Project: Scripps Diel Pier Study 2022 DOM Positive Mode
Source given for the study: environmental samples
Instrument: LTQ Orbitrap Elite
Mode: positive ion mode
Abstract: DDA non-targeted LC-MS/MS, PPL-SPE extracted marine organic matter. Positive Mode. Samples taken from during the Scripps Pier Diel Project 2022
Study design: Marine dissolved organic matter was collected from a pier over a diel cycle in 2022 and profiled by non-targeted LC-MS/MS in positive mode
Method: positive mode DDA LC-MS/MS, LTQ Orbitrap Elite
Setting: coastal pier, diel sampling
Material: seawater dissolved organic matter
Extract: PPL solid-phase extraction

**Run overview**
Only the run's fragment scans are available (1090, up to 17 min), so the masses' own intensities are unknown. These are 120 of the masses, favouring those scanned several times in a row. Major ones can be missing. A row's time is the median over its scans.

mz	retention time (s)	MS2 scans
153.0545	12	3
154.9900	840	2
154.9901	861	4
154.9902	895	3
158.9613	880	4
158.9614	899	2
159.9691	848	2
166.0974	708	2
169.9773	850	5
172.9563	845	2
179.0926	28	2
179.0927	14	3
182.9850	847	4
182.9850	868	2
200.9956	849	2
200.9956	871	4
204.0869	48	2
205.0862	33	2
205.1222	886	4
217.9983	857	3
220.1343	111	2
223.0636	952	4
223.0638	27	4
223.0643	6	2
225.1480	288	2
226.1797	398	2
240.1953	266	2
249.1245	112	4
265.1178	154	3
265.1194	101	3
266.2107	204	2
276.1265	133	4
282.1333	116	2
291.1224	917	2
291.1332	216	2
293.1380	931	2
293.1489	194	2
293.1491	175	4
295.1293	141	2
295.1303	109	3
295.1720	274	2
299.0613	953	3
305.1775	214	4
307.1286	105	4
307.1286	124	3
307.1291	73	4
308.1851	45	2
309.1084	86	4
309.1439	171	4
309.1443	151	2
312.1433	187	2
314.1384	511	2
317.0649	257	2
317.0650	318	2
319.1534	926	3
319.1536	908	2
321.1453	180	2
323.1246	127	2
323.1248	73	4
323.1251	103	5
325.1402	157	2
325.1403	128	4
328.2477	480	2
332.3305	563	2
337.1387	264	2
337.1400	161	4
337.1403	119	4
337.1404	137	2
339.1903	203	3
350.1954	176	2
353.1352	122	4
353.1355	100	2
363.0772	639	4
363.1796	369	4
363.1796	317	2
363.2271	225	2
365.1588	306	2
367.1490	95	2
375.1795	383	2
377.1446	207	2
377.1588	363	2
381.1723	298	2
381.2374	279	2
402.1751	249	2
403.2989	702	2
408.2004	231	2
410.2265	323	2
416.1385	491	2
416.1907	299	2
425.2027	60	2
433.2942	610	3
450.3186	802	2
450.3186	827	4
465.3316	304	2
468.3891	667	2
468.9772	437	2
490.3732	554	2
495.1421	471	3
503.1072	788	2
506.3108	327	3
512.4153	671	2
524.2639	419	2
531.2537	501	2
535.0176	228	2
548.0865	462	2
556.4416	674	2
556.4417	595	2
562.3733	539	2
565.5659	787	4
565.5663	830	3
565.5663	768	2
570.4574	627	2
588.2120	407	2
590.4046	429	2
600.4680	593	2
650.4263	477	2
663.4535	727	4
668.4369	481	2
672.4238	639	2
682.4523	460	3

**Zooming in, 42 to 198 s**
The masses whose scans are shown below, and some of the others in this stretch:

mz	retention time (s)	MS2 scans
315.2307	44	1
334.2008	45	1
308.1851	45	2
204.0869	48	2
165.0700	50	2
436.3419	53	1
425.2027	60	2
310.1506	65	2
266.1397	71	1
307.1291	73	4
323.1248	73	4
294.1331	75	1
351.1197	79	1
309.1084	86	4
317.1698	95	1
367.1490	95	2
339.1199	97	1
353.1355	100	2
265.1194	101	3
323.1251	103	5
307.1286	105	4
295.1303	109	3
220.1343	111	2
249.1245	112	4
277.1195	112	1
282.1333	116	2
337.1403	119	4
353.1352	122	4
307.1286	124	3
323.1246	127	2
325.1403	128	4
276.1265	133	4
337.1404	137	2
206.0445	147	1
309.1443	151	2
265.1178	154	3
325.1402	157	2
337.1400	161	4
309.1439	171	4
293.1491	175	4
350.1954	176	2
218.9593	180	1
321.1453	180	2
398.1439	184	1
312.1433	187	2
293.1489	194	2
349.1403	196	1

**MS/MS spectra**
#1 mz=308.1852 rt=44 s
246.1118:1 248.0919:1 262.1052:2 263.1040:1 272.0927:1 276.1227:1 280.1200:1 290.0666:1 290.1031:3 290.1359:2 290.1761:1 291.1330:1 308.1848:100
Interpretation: Ion formula probably C17H26NO4+. This scan alone may not settle the call.

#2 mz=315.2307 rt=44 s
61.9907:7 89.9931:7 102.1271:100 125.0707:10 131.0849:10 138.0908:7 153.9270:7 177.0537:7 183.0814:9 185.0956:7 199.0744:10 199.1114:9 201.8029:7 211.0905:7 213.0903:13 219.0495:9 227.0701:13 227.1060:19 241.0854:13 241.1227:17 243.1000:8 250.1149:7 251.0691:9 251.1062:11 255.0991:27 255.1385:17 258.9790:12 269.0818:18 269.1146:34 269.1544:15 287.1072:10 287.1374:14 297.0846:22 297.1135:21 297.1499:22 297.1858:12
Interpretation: By mass alone: 131.0849 C10H11+, 102.1271 C6H16N+.

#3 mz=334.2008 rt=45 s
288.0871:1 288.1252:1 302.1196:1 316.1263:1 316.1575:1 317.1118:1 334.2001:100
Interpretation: Ion formula C19H28NO4+; adduct and structure open. This scan alone may not settle the call.

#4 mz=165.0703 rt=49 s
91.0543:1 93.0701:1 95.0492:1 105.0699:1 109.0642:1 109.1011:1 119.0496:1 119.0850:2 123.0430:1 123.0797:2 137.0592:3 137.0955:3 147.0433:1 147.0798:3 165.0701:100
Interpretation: Unknown.

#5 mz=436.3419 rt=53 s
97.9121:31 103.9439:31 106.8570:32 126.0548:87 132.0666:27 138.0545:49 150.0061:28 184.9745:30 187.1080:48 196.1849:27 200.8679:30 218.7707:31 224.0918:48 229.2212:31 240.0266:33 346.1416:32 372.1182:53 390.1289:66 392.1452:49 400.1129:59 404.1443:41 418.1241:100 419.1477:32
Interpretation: Fragment formulas: 138.0545 C7H8NO2+, 126.0548 C6H8NO2+. Ion formula probably C26H46NO4+.

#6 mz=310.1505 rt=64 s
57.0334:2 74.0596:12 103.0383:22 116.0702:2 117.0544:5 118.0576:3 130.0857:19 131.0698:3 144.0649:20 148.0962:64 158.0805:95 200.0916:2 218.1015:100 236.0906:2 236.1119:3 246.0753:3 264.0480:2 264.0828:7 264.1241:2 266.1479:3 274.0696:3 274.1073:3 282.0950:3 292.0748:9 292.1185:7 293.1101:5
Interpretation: Assigned ions: 218.1015 C9H16NO5+, 158.0805 C7H12NO3+. Ion C12H24NO8+, likely [M+H]+ of C12H23NO8; structure open. Confidence 0.89.
Structure candidates for C12H23NO8 [M+H]+, most likely first: COC1OC(CC2(CO)NCC(O)C2O)C(O)C(O)C1O (0.07) | COC1OC(CN2CC(O)C(O)C2CO)C(O)C(O)C1O (0.05) | none of these (0.88)

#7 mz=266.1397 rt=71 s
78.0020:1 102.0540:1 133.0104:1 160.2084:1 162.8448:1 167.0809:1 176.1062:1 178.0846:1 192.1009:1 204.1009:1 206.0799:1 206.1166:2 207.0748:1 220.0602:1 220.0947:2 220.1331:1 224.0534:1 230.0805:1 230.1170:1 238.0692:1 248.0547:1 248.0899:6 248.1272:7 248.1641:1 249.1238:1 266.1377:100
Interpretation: Mass differences fit H2O to 248.1272, CH2O2 to 220.1331. By mass alone: 102.0540 C4H8NO2+.

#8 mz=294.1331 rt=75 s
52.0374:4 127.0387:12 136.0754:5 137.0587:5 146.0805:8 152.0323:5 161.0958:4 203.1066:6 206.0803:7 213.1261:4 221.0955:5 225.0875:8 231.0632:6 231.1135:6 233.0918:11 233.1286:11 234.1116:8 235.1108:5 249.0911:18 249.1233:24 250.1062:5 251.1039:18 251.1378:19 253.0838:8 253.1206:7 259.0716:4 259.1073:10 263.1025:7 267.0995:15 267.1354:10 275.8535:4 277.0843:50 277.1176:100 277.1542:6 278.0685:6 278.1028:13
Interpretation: By mass alone: 146.0805 C6H12NO3+, 127.0387 C6H7O3+.

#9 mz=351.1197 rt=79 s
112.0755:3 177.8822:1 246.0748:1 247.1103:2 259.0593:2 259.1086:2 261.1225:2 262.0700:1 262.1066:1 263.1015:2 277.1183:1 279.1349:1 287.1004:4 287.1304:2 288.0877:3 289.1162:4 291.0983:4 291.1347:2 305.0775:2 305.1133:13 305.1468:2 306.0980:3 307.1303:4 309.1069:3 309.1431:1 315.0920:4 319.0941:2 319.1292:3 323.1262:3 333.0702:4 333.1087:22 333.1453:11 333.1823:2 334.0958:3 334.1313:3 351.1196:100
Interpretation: Mass differences fit H2O to 333.1087, CH3NO to 306.0980, CH2O2 to 305.1133, C2H4O2 to 291.0983. By mass alone: 112.0755 C6H10NO+.

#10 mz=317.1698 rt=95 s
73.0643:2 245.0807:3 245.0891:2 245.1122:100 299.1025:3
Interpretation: Ion C14H25N2O6+, likely [M+H]+ of C14H24N2O6; structure open. Confidence 0.71. Likely class: Carboxylic acids and derivatives.

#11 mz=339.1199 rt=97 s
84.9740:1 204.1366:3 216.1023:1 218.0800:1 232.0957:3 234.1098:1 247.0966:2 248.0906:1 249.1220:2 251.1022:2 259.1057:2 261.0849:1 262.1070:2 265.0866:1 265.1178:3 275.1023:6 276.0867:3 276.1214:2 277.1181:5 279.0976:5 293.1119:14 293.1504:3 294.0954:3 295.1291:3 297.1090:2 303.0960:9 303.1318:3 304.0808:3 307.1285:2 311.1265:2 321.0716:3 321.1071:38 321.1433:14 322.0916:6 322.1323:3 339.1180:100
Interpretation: Mass differences fit NH3 to 322.0916, C2H4O2 to 279.0976, CH2O2 + H2O to 275.1023.

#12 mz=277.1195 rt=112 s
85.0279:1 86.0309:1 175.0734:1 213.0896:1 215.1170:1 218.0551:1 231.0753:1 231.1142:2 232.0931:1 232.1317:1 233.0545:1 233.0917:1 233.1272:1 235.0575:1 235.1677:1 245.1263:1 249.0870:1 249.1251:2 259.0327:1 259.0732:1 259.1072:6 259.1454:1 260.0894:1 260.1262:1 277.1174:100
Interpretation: Reads as calcium adduct ion (CaC11H22N2O2Na+). Confidence 0.65.

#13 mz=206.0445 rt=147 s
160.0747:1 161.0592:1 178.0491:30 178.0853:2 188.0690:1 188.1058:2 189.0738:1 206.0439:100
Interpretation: Mass differences fit CO to 178.0491. Ion formula probably C10H8NO4+. This spectrum alone may not be enough to confirm it. Confidence 0.79.
Structure candidates for C10H7NO4 [M+H]+, most likely first: xanthurenic acid, O=C(O)c1cc(O)c2cccc(O)c2n1 (0.42) | 6-hydroxykynurenic acid, O=C(O)c1cc(=O)c2cc(O)ccc2[nH]1 (0.03) | none of these (0.55)

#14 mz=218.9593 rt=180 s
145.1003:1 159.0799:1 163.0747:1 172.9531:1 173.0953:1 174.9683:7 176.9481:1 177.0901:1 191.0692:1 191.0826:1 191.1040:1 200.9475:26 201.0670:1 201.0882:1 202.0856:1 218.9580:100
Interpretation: Mass differences fit H2O to 200.9475, CO2 to 174.9683.

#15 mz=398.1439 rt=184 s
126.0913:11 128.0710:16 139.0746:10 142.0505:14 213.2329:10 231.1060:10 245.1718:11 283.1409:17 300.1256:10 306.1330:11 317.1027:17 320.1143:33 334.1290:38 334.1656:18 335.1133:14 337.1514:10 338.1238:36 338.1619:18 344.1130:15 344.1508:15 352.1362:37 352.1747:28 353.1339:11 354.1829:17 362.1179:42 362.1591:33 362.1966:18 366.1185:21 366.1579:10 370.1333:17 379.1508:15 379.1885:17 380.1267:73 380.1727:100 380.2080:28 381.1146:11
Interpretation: Mass differences fit CH2O2 to 352.1362. Fragments: 306.1330 C16H20NO5+, 139.0746 C8H11O2+, 126.0913 C7H12NO+. Ion formula probably C18H24NO9+.

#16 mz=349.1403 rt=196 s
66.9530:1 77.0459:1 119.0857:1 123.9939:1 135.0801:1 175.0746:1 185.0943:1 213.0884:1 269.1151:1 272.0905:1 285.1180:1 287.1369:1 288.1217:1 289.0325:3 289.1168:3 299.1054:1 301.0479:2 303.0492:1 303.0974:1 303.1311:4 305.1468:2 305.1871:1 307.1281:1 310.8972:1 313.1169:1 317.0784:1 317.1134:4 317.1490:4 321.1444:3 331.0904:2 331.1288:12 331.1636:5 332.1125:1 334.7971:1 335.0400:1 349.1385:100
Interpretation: Mass differences fit H2O to 331.1288, CO to 321.1444, CH4O to 317.1134, C2H2O to 307.1281. By mass alone: 135.0801 C9H11O+.

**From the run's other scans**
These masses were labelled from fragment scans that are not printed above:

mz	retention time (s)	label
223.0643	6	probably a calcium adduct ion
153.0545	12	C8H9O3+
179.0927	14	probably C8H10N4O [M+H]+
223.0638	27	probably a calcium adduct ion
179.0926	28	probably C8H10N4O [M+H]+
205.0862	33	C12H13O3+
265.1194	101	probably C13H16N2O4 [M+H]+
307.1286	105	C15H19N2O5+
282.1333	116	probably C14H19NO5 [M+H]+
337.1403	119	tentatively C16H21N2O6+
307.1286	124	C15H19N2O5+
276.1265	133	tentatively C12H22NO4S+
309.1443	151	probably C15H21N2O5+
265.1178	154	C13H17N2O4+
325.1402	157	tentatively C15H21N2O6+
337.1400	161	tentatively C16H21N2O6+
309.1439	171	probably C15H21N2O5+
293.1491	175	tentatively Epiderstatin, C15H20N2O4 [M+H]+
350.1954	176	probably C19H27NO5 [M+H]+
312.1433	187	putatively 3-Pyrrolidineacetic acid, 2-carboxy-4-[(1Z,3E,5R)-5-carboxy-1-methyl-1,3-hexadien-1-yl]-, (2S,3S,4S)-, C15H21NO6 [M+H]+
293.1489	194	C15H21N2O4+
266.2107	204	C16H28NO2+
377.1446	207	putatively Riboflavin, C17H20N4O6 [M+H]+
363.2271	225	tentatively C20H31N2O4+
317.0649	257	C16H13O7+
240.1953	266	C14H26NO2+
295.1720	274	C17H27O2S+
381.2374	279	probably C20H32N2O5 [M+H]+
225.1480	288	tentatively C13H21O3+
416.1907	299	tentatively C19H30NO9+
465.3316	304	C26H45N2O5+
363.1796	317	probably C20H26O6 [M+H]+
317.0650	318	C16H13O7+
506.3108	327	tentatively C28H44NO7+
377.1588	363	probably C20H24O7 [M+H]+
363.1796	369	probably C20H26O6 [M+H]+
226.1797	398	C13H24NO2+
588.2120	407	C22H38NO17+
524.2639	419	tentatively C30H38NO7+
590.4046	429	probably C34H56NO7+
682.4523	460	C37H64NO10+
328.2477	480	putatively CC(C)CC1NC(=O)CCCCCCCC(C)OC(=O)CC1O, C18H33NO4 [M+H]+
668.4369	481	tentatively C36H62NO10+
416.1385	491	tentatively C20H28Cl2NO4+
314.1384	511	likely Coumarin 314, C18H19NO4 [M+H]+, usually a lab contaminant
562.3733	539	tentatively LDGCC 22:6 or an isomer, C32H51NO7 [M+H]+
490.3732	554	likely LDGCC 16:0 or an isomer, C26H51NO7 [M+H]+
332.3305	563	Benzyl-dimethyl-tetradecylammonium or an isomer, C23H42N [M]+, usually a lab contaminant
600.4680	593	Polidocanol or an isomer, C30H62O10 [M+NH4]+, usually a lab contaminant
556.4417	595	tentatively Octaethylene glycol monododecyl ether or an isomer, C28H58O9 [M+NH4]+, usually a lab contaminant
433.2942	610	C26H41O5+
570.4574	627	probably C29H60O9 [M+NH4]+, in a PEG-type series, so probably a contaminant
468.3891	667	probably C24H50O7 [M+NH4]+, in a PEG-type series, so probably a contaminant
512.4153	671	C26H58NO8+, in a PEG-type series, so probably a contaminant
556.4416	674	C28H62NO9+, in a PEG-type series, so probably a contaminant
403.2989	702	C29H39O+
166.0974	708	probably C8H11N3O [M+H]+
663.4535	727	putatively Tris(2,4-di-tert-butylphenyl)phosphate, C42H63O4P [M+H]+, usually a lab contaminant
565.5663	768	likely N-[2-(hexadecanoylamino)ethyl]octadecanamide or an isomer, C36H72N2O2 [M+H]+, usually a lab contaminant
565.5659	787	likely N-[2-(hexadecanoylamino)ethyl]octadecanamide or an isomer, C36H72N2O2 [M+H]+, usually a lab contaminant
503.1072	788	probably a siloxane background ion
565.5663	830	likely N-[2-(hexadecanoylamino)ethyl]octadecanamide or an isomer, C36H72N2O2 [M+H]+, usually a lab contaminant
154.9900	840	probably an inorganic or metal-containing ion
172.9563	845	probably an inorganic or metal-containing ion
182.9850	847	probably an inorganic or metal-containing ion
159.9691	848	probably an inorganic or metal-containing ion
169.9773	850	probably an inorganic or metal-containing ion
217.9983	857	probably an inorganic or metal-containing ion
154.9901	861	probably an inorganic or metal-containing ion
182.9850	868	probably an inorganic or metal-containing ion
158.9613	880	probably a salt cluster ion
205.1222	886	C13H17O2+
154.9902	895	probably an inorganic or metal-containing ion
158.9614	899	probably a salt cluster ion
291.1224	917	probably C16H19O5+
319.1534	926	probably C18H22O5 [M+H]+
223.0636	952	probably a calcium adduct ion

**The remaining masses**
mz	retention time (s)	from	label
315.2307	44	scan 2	unknown
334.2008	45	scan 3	probably C19H28NO4+
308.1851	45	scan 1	tentatively C17H26NO4+
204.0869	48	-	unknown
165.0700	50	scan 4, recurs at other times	unknown (perhaps background, or a peak's tail)
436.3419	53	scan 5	tentatively C26H46NO4+
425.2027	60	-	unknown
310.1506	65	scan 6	probably C12H23NO8 [M+H]+
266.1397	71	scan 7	unknown
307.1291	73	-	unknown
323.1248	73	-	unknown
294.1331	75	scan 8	unknown
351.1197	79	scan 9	unknown
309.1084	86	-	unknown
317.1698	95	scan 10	probably C14H24N2O6 [M+H]+
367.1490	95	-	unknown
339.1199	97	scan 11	unknown
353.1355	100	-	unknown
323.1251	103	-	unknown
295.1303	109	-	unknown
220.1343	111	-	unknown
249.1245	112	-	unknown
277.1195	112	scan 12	probably a calcium adduct ion
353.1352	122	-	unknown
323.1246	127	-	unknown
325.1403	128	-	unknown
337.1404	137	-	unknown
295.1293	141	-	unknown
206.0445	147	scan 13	tentatively C10H8NO4+
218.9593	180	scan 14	unknown
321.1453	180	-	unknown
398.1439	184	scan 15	tentatively C18H24NO9+
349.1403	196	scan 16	unknown
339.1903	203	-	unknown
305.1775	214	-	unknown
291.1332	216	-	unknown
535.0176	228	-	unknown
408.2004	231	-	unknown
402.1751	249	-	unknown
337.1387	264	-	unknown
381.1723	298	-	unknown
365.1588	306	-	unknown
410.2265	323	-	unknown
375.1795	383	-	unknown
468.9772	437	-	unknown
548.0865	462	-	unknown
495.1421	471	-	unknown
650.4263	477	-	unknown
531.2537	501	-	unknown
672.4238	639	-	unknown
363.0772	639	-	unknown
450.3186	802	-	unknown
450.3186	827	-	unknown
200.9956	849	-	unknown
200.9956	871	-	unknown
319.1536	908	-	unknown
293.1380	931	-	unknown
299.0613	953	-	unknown